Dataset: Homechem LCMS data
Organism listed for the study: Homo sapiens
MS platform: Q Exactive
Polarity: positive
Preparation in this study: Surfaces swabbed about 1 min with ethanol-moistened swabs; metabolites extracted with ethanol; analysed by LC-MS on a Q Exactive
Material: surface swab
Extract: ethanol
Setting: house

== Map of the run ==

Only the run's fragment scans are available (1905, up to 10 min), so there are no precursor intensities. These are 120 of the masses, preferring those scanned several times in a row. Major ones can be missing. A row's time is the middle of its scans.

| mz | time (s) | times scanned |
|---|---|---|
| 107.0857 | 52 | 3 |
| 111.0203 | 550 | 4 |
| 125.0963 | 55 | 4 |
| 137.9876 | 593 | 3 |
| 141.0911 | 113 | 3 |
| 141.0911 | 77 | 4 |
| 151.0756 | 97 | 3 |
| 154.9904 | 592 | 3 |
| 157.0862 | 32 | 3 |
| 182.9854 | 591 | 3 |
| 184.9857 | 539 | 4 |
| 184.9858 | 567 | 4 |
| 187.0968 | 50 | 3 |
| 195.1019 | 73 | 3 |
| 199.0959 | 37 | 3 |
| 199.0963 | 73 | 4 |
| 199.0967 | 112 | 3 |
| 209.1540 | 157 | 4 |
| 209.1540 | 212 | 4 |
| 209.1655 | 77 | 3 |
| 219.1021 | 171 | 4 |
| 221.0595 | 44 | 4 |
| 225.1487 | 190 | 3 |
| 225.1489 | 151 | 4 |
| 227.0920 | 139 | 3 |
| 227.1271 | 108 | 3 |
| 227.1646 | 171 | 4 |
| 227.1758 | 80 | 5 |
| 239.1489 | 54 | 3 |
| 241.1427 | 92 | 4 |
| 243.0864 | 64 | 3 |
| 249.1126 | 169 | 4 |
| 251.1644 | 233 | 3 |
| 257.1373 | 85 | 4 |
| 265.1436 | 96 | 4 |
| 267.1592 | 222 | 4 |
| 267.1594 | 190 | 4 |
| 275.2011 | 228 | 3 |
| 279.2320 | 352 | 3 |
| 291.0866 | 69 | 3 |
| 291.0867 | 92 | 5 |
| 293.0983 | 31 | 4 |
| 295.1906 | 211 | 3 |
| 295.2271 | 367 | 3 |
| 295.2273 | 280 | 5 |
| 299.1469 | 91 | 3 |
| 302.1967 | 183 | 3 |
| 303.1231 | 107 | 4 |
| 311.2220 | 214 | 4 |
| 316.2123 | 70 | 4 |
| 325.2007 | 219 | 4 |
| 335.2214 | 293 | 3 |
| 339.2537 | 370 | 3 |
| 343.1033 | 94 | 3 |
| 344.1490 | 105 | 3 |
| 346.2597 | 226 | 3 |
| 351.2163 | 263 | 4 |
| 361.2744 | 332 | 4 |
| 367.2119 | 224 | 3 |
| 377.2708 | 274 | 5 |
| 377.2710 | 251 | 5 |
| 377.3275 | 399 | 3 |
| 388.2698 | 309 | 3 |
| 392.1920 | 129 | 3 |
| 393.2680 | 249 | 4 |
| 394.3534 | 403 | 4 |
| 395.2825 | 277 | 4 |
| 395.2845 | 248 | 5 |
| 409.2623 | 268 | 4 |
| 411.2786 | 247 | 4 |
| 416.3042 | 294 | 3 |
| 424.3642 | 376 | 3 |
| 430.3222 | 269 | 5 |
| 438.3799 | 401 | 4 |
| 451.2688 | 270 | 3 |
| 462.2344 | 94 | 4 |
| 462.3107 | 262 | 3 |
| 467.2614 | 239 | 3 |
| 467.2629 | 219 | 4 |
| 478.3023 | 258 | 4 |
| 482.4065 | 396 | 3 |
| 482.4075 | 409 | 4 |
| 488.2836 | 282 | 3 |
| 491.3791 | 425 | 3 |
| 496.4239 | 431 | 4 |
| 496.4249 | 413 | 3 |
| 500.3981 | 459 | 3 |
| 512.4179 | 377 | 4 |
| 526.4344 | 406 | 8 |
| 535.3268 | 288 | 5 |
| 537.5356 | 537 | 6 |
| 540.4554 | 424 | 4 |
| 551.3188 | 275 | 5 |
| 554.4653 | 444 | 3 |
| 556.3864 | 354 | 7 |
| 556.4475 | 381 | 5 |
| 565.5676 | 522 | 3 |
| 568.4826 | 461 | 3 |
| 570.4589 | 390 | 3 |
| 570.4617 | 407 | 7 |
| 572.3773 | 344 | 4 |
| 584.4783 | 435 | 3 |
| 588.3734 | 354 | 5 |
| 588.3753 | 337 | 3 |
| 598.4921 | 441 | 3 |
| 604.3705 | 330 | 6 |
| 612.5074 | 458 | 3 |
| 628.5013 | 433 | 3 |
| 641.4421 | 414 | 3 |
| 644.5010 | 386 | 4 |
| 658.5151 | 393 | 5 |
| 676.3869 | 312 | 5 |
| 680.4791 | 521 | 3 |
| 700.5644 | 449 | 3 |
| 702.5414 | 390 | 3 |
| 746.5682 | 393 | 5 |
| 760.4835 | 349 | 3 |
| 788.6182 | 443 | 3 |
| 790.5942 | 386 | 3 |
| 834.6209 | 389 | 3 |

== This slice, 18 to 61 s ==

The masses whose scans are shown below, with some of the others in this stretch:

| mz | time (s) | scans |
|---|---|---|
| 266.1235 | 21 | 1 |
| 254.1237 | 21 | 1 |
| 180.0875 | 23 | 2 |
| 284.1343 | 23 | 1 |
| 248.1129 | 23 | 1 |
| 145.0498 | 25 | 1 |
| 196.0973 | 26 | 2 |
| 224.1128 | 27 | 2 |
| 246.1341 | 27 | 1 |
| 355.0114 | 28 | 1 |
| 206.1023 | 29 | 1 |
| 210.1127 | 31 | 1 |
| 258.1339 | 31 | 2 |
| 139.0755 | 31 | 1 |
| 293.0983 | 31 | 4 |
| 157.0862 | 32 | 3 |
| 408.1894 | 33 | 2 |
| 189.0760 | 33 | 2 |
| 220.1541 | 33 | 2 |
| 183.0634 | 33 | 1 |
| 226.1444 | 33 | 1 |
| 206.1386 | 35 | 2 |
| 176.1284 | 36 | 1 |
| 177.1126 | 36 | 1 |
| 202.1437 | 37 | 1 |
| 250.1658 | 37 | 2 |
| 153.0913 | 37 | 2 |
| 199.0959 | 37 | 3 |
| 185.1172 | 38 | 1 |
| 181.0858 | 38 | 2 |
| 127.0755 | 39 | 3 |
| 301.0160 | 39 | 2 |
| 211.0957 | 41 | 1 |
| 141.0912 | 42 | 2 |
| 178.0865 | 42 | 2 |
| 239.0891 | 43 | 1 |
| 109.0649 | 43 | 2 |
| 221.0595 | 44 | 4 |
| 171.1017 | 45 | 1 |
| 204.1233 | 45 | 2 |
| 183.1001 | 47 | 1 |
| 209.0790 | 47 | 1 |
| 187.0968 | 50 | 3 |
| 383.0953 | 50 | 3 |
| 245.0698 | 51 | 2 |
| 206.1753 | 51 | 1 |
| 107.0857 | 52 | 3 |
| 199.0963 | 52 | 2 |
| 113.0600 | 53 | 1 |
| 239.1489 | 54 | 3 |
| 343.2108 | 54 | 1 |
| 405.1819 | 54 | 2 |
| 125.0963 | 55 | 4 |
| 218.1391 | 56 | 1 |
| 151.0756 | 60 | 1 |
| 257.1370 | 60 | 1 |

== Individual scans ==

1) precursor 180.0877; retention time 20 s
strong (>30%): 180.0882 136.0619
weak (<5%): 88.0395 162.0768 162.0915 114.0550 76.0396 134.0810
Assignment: Ion formula probably C7H10N5O+. Confidence 0.61.
Ranked candidates for C7H9N5O [M+H]+:
- 2-(6-aminopurin-9-yl)ethanol, Nc1ncnc2c1ncn2CCO (0.29)
- 2-(6-imino-7H-purin-1-yl)ethanol, N=c1c2[nH]cnc2ncn1CCO (0.11)
- not listed (0.60)
Peak formulas, by exact mass:
- m/z 136.0619 C5H6N5+ loss of C2H4O
- m/z 162.0768 C7H8N5+ loss of H2O
- m/z 180.0882 precursor

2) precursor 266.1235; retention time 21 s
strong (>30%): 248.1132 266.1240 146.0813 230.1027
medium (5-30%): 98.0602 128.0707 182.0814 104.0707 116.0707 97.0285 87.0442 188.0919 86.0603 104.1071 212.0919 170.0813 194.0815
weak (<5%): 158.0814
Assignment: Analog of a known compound (O=CC(NCC(O)C(O)CO)C(O)C(O)C(O)CO); mass difference -18.0106, -H2O. Ion formula C10H20NO7+. Probably water lost: an anhydro form, or an in-source dehydration ion of the same compound; the site is not known. The formula is firmer than the structure.
Peak formulas, by exact mass:
- m/z 86.0603 C4H8NO+
- m/z 87.0442 C4H7O2+
- m/z 97.0285 C5H5O2+
- m/z 98.0602 C5H8NO+
- m/z 104.0707 C4H10NO2+
- m/z 116.0707 C5H10NO2+
- m/z 128.0707 C6H10NO2+
- m/z 146.0813 C6H12NO3+
- m/z 158.0814 C7H12NO3+
- m/z 170.0813 C8H12NO3+
- m/z 182.0814 C9H12NO3+
- m/z 188.0919 C8H14NO4+ loss of C2H6O3
- m/z 194.0815 C10H12NO3+
- m/z 212.0919 C10H14NO4+ loss of 3 H2O
- m/z 230.1027 C10H16NO5+ loss of 2 H2O
- m/z 248.1132 C10H18NO6+ loss of H2O
- m/z 266.1240 precursor

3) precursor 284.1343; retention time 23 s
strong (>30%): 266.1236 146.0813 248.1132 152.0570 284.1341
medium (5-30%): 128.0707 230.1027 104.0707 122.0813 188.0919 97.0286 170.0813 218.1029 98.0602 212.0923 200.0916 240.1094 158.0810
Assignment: C10H21NO8, [M+H]+: O=CC(NCC(O)C(O)CO)C(O)C(O)C(O)CO or an isomer (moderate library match).
Peak formulas, by exact mass:
- m/z 97.0286 C5H5O2+
- m/z 98.0602 C5H8NO+
- m/z 104.0707 C4H10NO2+
- m/z 122.0813 C4H12NO3+
- m/z 128.0707 C6H10NO2+
- m/z 146.0813 C6H12NO3+
- m/z 158.0810 C7H12NO3+
- m/z 170.0813 C8H12NO3+
- m/z 188.0919 C8H14NO4+
- m/z 200.0916 C9H14NO4+
- m/z 212.0923 C10H14NO4+
- m/z 218.1029 C9H16NO5+
- m/z 230.1027 C10H16NO5+ loss of 3 H2O
- m/z 248.1132 C10H18NO6+ loss of 2 H2O
- m/z 266.1236 C10H20NO7+ loss of H2O
- m/z 284.1341 precursor

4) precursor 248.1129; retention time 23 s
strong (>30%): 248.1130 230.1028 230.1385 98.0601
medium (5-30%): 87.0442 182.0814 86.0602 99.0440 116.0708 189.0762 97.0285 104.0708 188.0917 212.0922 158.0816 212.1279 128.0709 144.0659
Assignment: Appears at about the same time as scan 3, and together they fit one molecule, C10H21NO8, as [M+H]+ there and [M+H-2H2O]+ here. So this ion is probably C10H18NO6+.
Peak formulas, by exact mass:
- m/z 86.0602 C4H8NO+
- m/z 87.0442 C4H7O2+
- m/z 97.0285 C5H5O2+
- m/z 98.0601 C5H8NO+
- m/z 99.0440 C5H7O2+
- m/z 104.0708 C4H10NO2+
- m/z 116.0708 C5H10NO2+
- m/z 128.0709 C6H10NO2+
- m/z 144.0659 C6H10NO3+
- m/z 158.0816 C7H12NO3+ loss of C3H6O3
- m/z 182.0814 C9H12NO3+
- m/z 188.0917 C8H14NO4+ loss of C2H4O2
- m/z 189.0762 C8H13O5+ loss of C2H5NO
- m/z 212.0922 C10H14NO4+ loss of 2 H2O
- m/z 230.1028 C10H16NO5+ loss of H2O
- m/z 248.1130 precursor

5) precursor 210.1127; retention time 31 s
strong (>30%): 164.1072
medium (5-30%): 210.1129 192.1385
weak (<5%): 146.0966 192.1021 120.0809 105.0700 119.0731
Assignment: Composition C11H16NO3+; not identified further. Confidence 1.00. Likely class: Carboxylic acids and derivatives.
Peak formulas, by exact mass:
- m/z 146.0966 C10H12N+ loss of CH2O2 + H2O
- m/z 164.1072 C10H14NO+ loss of CH2O2
- m/z 210.1129 precursor

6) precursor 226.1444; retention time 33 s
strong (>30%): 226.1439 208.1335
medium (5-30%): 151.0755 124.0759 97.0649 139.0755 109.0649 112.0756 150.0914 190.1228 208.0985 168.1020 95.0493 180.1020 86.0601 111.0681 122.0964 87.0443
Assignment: Likely formula C12H19NO3 ([M+H]+, ion C12H20NO3+). Confidence 0.82.
Peak formulas, by exact mass:
- m/z 86.0601 C4H8NO+
- m/z 87.0443 C4H7O2+
- m/z 95.0493 C6H7O+
- m/z 97.0649 C6H9O+
- m/z 109.0649 C7H9O+
- m/z 112.0756 C6H10NO+
- m/z 122.0964 C8H12N+
- m/z 124.0759 C7H10NO+
- m/z 139.0755 C8H11O2+ loss of C4H9NO
- m/z 150.0914 C9H12NO+ loss of C3H8O2
- m/z 151.0755 C9H11O2+ loss of C3H9NO
- m/z 168.1020 C9H14NO2+ loss of C3H6O
- m/z 180.1020 C10H14NO2+ loss of C2H6O
- m/z 190.1228 C12H16NO+ loss of 2 H2O
- m/z 208.1335 C12H18NO2+ loss of H2O
- m/z 226.1439 precursor

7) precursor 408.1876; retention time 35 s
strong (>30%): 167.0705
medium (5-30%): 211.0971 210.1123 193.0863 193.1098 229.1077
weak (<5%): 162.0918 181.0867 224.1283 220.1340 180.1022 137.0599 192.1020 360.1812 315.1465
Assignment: Ion formula probably C17H30NO10+. Confidence 0.62.
Ranked candidates for C17H26O10 [M+NH4]+:
- COc1cc(CC(O)CO)cc(OC)c1OC1OC(CO)C(O)C(O)C1O (0.21)
- not listed (0.79)
Peak formulas, by exact mass:
- m/z 162.0918 C10H12NO+
- m/z 167.0705 C9H11O3+
- m/z 193.0863 C11H13O3+
- m/z 210.1123 C11H16NO3+
- m/z 211.0971 C11H15O4+
- m/z 229.1077 C11H17O5+

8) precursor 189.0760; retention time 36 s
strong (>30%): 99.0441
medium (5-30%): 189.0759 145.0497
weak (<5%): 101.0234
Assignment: Ion formula probably C8H13O5+. Confidence 0.76.
Peak formulas, by exact mass:
- m/z 99.0441 C5H7O2+ loss of C3H6O3
- m/z 101.0234 C4H5O3+ loss of C4H8O2
- m/z 145.0497 C6H9O4+ loss of C2H4O
- m/z 189.0759 precursor

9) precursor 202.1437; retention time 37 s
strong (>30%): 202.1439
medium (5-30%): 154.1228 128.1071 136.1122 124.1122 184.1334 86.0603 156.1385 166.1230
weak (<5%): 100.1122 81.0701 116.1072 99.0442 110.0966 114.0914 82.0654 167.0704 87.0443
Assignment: Composition C10H20NO3+; not identified further. Confidence 0.98.
Peak formulas, by exact mass:
- m/z 81.0701 C6H9+
- m/z 82.0654 C5H8N+
- m/z 86.0603 C4H8NO+
- m/z 87.0443 C4H7O2+
- m/z 99.0442 C5H7O2+
- m/z 100.1122 C6H14N+
- m/z 110.0966 C7H12N+ loss of C3H8O3
- m/z 114.0914 C6H12NO+ loss of C4H8O2
- m/z 116.1072 C6H14NO+ loss of C4H6O2
- m/z 124.1122 C8H14N+ loss of C2H6O3
- m/z 128.1071 C7H14NO+ loss of C3H6O2
- m/z 136.1122 C9H14N+
- m/z 154.1228 C9H16NO+ loss of CH4O2
- m/z 156.1385 C9H18NO+ loss of CH2O2
- m/z 166.1230 C10H16NO+ loss of 2 H2O
- m/z 184.1334 C10H18NO2+ loss of H2O
- m/z 202.1439 precursor

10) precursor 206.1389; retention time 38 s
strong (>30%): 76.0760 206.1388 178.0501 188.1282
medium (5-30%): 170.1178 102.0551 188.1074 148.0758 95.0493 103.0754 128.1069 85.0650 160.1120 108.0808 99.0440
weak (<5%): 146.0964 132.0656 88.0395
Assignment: [M+H]+ of C9H19NO4, probably Dexpanthenol, CC(C)(CO)C(O)C(=O)NCCCO. Confidence 0.71.
Ranked candidates for C9H19NO4 [M+H]+:
- Dexpanthenol, CC(C)(CO)C(O)C(=O)NCCCO (0.71)
- CC(O)CNC(=O)C(O)C(C)(C)CO (in silico) (0.03)
- 2,4-dihydroxy-2-(3-hydroxypropylamino)-3,3-dimethylbutanal, CC(C)(CO)C(O)(C=O)NCCCO (0.03)
- 2,4-dihydroxy-N-(3-hydroxypropyl)-2,3-dimethylbutanamide, CC(CO)C(C)(O)C(=O)NCCCO (0.03)
- not listed (0.20)
Peak formulas, by exact mass:
- m/z 76.0760 C3H10NO+
- m/z 85.0650 C5H9O+
- m/z 88.0395 C3H6NO2+
- m/z 95.0493 C6H7O+
- m/z 99.0440 C5H7O2+
- m/z 102.0551 C4H8NO2+ from *C(=O)NCCCO
- m/z 103.0754 C5H11O2+ from *C(O)C(C)(C)CO
- m/z 108.0808 C7H10N+
- m/z 128.1069 C7H14NO+ loss of C2H6O3
- m/z 132.0656 C5H10NO3+ from *C(O)C(=O)NCCCO
- m/z 170.1178 C9H16NO2+ loss of 2 H2O
- m/z 188.1282 C9H18NO3+ loss of H2O
- m/z 206.1388 precursor

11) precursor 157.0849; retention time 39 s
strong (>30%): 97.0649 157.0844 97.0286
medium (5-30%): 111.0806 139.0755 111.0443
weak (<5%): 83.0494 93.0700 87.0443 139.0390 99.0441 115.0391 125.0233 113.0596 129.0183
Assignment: Low-mass fragments fit 111.0806 C7H11O+, 111.0443 C6H7O2+, 97.0649 C6H9O+, 97.0286 C5H5O2+.

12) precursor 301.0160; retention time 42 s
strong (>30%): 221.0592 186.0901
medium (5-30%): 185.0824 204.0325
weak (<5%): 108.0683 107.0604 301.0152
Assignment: Neutral losses: SO3 to 221.0592. Formula candidates: C10H10ClN4O3S+, score 0.31.

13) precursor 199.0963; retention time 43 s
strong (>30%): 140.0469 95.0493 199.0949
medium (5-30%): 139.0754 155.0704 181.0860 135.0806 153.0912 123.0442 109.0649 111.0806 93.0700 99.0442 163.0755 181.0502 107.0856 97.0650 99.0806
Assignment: Likely formula C10H14O4 ([M+H]+, ion C10H15O4+). This scan alone may not settle the call. Confidence 0.80.
Peak formulas, by exact mass:
- m/z 93.0700 C7H9+
- m/z 95.0493 C6H7O+
- m/z 97.0650 C6H9O+
- m/z 99.0442 C5H7O2+
- m/z 99.0806 C6H11O+
- m/z 107.0856 C8H11+ loss of C2H4O4
- m/z 109.0649 C7H9O+ loss of C3H6O3
- m/z 111.0806 C7H11O+ loss of C3H4O3
- m/z 123.0442 C7H7O2+ loss of C3H8O2
- m/z 139.0754 C8H11O2+ loss of C2H4O2
- m/z 140.0469 C7H8O3+•
- m/z 153.0912 C9H13O2+ loss of CH2O2
- m/z 155.0704 C8H11O3+ loss of C2H4O
- m/z 163.0755 C10H11O2+ loss of 2 H2O
- m/z 181.0860 C10H13O3+ loss of H2O
- m/z 199.0949 precursor

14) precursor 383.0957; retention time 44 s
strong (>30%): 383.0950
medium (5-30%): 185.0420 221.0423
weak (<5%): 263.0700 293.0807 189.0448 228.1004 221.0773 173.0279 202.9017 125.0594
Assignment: Likely formula C15H20O10 ([M+Na]+, ion C15H20NaO10+). Confidence 0.96.
Ranked candidates for C15H20O10 [M+Na]+:
- Glucosyringic acid, COc1cc(C(=O)O)cc(OC)c1OC1OC(CO)C(O)C(O)C1O (0.14)
- Benzoic acid + 1O, 2MeO, O-Hex, COc1cc(C(=O)OC2OC(CO)C(O)C(O)C2O)cc(OC)c1O (0.11)
- COc1cc(C(=O)OC2OC(CO)C(O)C(O)C2O)cc(O)c1OC (0.06)
- not listed (0.69)
Peak formulas, by exact mass:
- m/z 125.0594 C7H9O2+
- m/z 185.0420 C6H10NaO5+
- m/z 221.0423 C9H10NaO5+
- m/z 383.0950 precursor

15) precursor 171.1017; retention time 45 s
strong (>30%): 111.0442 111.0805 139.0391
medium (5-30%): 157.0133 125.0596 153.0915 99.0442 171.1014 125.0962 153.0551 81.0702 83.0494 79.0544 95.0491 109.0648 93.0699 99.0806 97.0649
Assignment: Likely formula C9H14O3 ([M+H]+, ion C9H15O3+). Confidence 0.78.
Peak formulas, by exact mass:
- m/z 79.0544 C6H7+ loss of C3H8O3
- m/z 81.0702 C6H9+ loss of C3H6O3
- m/z 83.0494 C5H7O+ loss of C4H8O2
- m/z 93.0699 C7H9+ loss of C2H6O3
- m/z 95.0491 C6H7O+ loss of C3H8O2
- m/z 97.0649 C6H9O+ loss of C3H6O2
- m/z 99.0442 C5H7O2+ loss of C4H8O
- m/z 99.0806 C6H11O+ loss of C3H4O2
- m/z 109.0648 C7H9O+ loss of C2H6O2
- m/z 111.0442 C6H7O2+ loss of C3H8O
- m/z 111.0805 C7H11O+ loss of C2H4O2
- m/z 125.0596 C7H9O2+ loss of C2H6O
- m/z 153.0915 C9H13O2+ loss of H2O
- m/z 171.1014 precursor

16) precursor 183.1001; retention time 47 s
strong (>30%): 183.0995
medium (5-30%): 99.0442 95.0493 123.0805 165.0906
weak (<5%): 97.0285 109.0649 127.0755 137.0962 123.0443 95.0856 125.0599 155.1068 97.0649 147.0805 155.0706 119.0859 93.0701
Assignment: Neutral losses: H2O to 165.0906. Low-mass fragments fit 155.1068 C9H15O2+, 155.0706 C8H11O3+, 137.0962 C9H13O+, 127.0755 C7H11O2+, 125.0599 C7H9O2+, 123.0443 C7H7O2+, 119.0859 C9H11+, 109.0649 C7H9O+, 99.0442 C5H7O2+, 97.0649 C6H9O+, 97.0285 C5H5O2+, 95.0856 C7H11+, 95.0493 C6H7O+, 93.0701 C7H9+.

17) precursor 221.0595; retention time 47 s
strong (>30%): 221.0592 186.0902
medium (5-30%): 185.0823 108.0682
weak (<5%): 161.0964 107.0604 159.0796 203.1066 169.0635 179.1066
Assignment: Likely formula C10H9ClN4 ([M+H]+, ion C10H10ClN4+). This scan alone may not settle the call. Confidence 0.77.
Peak formulas, by exact mass:
- m/z 108.0682 C6H8N2+•
- m/z 185.0823 C10H9N4+ loss of HCl
- m/z 186.0902 C10H10N4+•
- m/z 221.0592 precursor

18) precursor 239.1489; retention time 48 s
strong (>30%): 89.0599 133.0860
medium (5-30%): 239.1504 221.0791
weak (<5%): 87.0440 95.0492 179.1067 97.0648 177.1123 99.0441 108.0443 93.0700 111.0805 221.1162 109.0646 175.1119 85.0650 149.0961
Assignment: [M+H]+ of C10H22O6, probably pentaethylene glycol, OCCOCCOCCOCCOCCO. Confidence 0.85. Likely class: Organooxygen compounds.
Ranked candidates for C10H22O6 [M+H]+:
- pentaethylene glycol, OCCOCCOCCOCCOCCO (0.85)
- not listed (0.15)
Peak formulas, by exact mass:
- m/z 87.0440 C4H7O2+
- m/z 89.0599 C4H9O2+ from *CCOCCO
- m/z 95.0492 C6H7O+
- m/z 239.1504 precursor

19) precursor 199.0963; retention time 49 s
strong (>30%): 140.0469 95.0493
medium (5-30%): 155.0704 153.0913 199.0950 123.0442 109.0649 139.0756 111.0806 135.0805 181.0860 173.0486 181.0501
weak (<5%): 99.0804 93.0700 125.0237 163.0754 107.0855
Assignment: Likely formula C10H14O4 ([M+H]+, ion C10H15O4+). This scan alone may not settle the call. Confidence 0.78.
Peak formulas, by exact mass:
- m/z 93.0700 C7H9+
- m/z 95.0493 C6H7O+
- m/z 99.0804 C6H11O+
- m/z 109.0649 C7H9O+ loss of C3H6O3
- m/z 111.0806 C7H11O+ loss of C3H4O3
- m/z 123.0442 C7H7O2+ loss of C3H8O2
- m/z 125.0237 C6H5O3+ loss of C4H10O
- m/z 139.0756 C8H11O2+ loss of C2H4O2
- m/z 140.0469 C7H8O3+•
- m/z 153.0913 C9H13O2+ loss of CH2O2
- m/z 155.0704 C8H11O3+ loss of C2H4O
- m/z 181.0860 C10H13O3+ loss of H2O
- m/z 199.0950 precursor

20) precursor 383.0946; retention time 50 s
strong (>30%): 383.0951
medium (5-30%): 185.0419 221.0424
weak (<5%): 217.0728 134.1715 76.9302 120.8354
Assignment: Likely formula C15H20O10 ([M+Na]+, ion C15H20NaO10+). Confidence 0.96.
Ranked candidates for C15H20O10 [M+Na]+:
- Benzoic acid + 1O, 2MeO, O-Hex, COc1cc(C(=O)OC2OC(CO)C(O)C(O)C2O)cc(OC)c1O (0.05)
- COc1cc(C(=O)OC2OC(CO)C(O)C(O)C2O)cc(O)c1OC (0.04)
- Glucosyringic acid, COc1cc(C(=O)O)cc(OC)c1OC1OC(CO)C(O)C(O)C1O (0.03)
- not listed (0.88)
Peak formulas, by exact mass:
- m/z 185.0419 C6H10NaO5+
- m/z 221.0424 C9H10NaO5+
- m/z 383.0951 precursor

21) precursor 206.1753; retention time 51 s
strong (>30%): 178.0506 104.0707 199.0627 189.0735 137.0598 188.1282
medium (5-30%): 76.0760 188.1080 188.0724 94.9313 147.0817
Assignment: Ion formula probably C10H24NO3+. This scan alone may not settle the call.

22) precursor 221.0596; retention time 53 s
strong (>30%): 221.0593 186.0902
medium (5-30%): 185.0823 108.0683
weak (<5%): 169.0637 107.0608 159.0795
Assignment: Likely formula C10H9ClN4 ([M+H]+, ion C10H10ClN4+). This scan alone may not settle the call. Confidence 0.74.
Ranked candidates for C10H9ClN4 [M+H]+:
- 4-N-(6-chloropyridazin-3-yl)benzene-1,4-diamine, Nc1ccc(Nc2ccc(Cl)nn2)cc1 (0.21)
- 4-N-(5-chloropyrimidin-2-yl)benzene-1,4-diamine, Nc1ccc(Nc2ncc(Cl)cn2)cc1 (0.03)
- not listed (0.76)
Peak formulas, by exact mass:
- m/z 108.0683 C6H8N2+•
- m/z 185.0823 C10H9N4+ loss of HCl
- m/z 186.0902 C10H10N4+•
- m/z 221.0593 precursor

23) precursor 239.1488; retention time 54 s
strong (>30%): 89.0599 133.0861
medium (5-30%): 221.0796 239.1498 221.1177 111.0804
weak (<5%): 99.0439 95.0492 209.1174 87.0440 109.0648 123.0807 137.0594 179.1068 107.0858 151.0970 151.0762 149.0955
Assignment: [M+H]+ of C10H22O6, probably pentaethylene glycol, OCCOCCOCCOCCOCCO. Confidence 0.87. Likely class: Organooxygen compounds.
Ranked candidates for C10H22O6 [M+H]+:
- pentaethylene glycol, OCCOCCOCCOCCOCCO (0.87)
- not listed (0.13)
Peak formulas, by exact mass:
- m/z 89.0599 C4H9O2+ from *CCOCCO
- m/z 95.0492 C6H7O+
- m/z 99.0439 C5H7O2+
- m/z 111.0804 C7H11O+
- m/z 239.1498 precursor

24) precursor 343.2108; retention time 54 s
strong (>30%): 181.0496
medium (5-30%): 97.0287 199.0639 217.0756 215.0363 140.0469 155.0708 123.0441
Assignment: Ion formula probably C16H32NaO6+. This scan alone may not settle the call.

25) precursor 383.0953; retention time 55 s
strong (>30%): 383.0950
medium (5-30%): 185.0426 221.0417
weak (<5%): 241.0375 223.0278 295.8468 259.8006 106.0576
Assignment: Likely formula C15H20O10 ([M+Na]+, ion C15H20NaO10+). Confidence 0.97.
Ranked candidates for C15H20O10 [M+Na]+:
- Benzoic acid + 1O, 2MeO, O-Hex, COc1cc(C(=O)OC2OC(CO)C(O)C(O)C2O)cc(OC)c1O (0.08)
- Glucosyringic acid, COc1cc(C(=O)O)cc(OC)c1OC1OC(CO)C(O)C(O)C1O (0.06)
- COc1cc(C(=O)OC2OC(CO)C(O)C(O)C2O)cc(O)c1OC (0.05)
- not listed (0.81)
Peak formulas, by exact mass:
- m/z 185.0426 C6H10NaO5+
- m/z 221.0417 C9H10NaO5+
- m/z 383.0950 precursor

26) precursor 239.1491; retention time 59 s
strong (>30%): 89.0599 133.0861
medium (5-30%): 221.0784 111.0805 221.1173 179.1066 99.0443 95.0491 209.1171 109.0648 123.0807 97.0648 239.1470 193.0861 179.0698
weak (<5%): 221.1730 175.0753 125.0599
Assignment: [M+H]+ of C10H22O6, probably pentaethylene glycol, OCCOCCOCCOCCOCCO. Confidence 0.84. Likely class: Organooxygen compounds.
Ranked candidates for C10H22O6 [M+H]+:
- pentaethylene glycol, OCCOCCOCCOCCOCCO (0.84)
- not listed (0.16)
Peak formulas, by exact mass:
- m/z 89.0599 C4H9O2+ from *CCOCCO
- m/z 95.0491 C6H7O+
- m/z 97.0648 C6H9O+
- m/z 99.0443 C5H7O2+
- m/z 109.0648 C7H9O+
- m/z 111.0805 C7H11O+
- m/z 125.0599 C7H9O2+
- m/z 239.1470 precursor

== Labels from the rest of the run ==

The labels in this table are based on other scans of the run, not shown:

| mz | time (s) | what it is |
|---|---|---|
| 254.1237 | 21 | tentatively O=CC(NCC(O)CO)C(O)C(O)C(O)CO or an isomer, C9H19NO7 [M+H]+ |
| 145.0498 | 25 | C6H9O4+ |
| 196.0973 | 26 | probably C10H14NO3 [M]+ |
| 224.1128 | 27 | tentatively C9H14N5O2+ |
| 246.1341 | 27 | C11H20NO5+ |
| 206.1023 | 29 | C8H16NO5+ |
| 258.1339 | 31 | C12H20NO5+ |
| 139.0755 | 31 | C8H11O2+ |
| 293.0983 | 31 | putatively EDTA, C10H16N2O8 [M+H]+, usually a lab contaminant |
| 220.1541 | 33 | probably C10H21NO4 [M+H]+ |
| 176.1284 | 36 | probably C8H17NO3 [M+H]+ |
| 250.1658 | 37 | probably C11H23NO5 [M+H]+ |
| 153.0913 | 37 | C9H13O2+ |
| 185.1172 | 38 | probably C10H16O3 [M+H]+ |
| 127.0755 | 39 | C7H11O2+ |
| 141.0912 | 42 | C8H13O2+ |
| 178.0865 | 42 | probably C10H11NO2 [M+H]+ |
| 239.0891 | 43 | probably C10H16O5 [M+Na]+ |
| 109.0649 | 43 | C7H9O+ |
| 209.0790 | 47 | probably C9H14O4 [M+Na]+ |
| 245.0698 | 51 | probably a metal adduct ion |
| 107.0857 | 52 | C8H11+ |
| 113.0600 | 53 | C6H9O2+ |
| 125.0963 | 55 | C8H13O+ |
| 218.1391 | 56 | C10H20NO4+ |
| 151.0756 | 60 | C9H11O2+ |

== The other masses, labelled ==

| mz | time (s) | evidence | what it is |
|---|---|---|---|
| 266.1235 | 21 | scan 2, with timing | probably [M+H-H2O]+ of the molecule that gives 284.1343 (tentatively O=CC(NCC(O)C(O)CO)C(O)C(O)C(O)CO or an isomer) |
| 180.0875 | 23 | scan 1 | tentatively C7H10N5O+ |
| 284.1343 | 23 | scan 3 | tentatively O=CC(NCC(O)C(O)CO)C(O)C(O)C(O)CO or an isomer, C10H21NO8 [M+H]+ |
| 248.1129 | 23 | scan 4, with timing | probably [M+H-2H2O]+ of the molecule that gives 284.1343 (tentatively O=CC(NCC(O)C(O)CO)C(O)C(O)C(O)CO or an isomer) |
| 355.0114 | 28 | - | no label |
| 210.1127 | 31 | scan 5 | C11H16NO3+ |
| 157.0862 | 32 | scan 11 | no label |
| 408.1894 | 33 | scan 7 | tentatively C17H30NO10+ |
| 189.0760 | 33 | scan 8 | tentatively C8H13O5+ |
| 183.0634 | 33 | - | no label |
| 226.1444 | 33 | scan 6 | probably C12H19NO3 [M+H]+ |
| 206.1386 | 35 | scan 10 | likely Dexpanthenol, C9H19NO4 [M+H]+ |
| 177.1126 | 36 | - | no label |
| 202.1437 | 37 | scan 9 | C10H20NO3+ |
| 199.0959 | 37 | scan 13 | probably C10H14O4 [M+H]+ |
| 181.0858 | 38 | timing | probably [M+H-H2O]+ of the molecule that gives 199.0959 (C10H14O4) |
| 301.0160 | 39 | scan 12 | no label |
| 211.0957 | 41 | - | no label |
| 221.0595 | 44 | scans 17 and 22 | probably C10H9ClN4 [M+H]+ |
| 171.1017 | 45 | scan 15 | probably C9H14O3 [M+H]+ |
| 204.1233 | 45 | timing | probably [M+NH4]+ of the molecule that gives 209.0790 (C9H14O4) |
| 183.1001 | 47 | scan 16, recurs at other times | no label (perhaps background, or a peak's tail) |
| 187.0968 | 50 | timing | probably [M+H]+ of the molecule that gives 209.0790 (C9H14O4) |
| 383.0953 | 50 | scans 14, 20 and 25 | probably C15H20O10 [M+Na]+ |
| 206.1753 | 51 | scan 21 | tentatively C10H24NO3+ |
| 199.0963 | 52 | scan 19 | probably C10H14O4 [M+H]+ |
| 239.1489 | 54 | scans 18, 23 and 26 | likely pentaethylene glycol, C10H22O6 [M+H]+, usually a lab contaminant |
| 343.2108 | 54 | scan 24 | tentatively C16H32NaO6+ |
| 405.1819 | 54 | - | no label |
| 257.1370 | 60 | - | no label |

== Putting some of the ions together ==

- At 23 s, 3 masses probably come from one molecule, tentatively O=CC(NCC(O)C(O)CO)C(O)C(O)C(O)CO or an isomer (C10H21NO8): 284.1343 [M+H]+, 266.1235 [M+H-H2O]+ and 248.1129 [M+H-2H2O]+.
- At 37 s, 2 masses probably come from one molecule, C10H14O4: 199.0959 [M+H]+ and 181.0858 [M+H-H2O]+.
- At 47 s, 3 masses probably come from one molecule, C9H14O4: 209.0790 [M+Na]+, 187.0968 [M+H]+ and 204.1233 [M+NH4]+.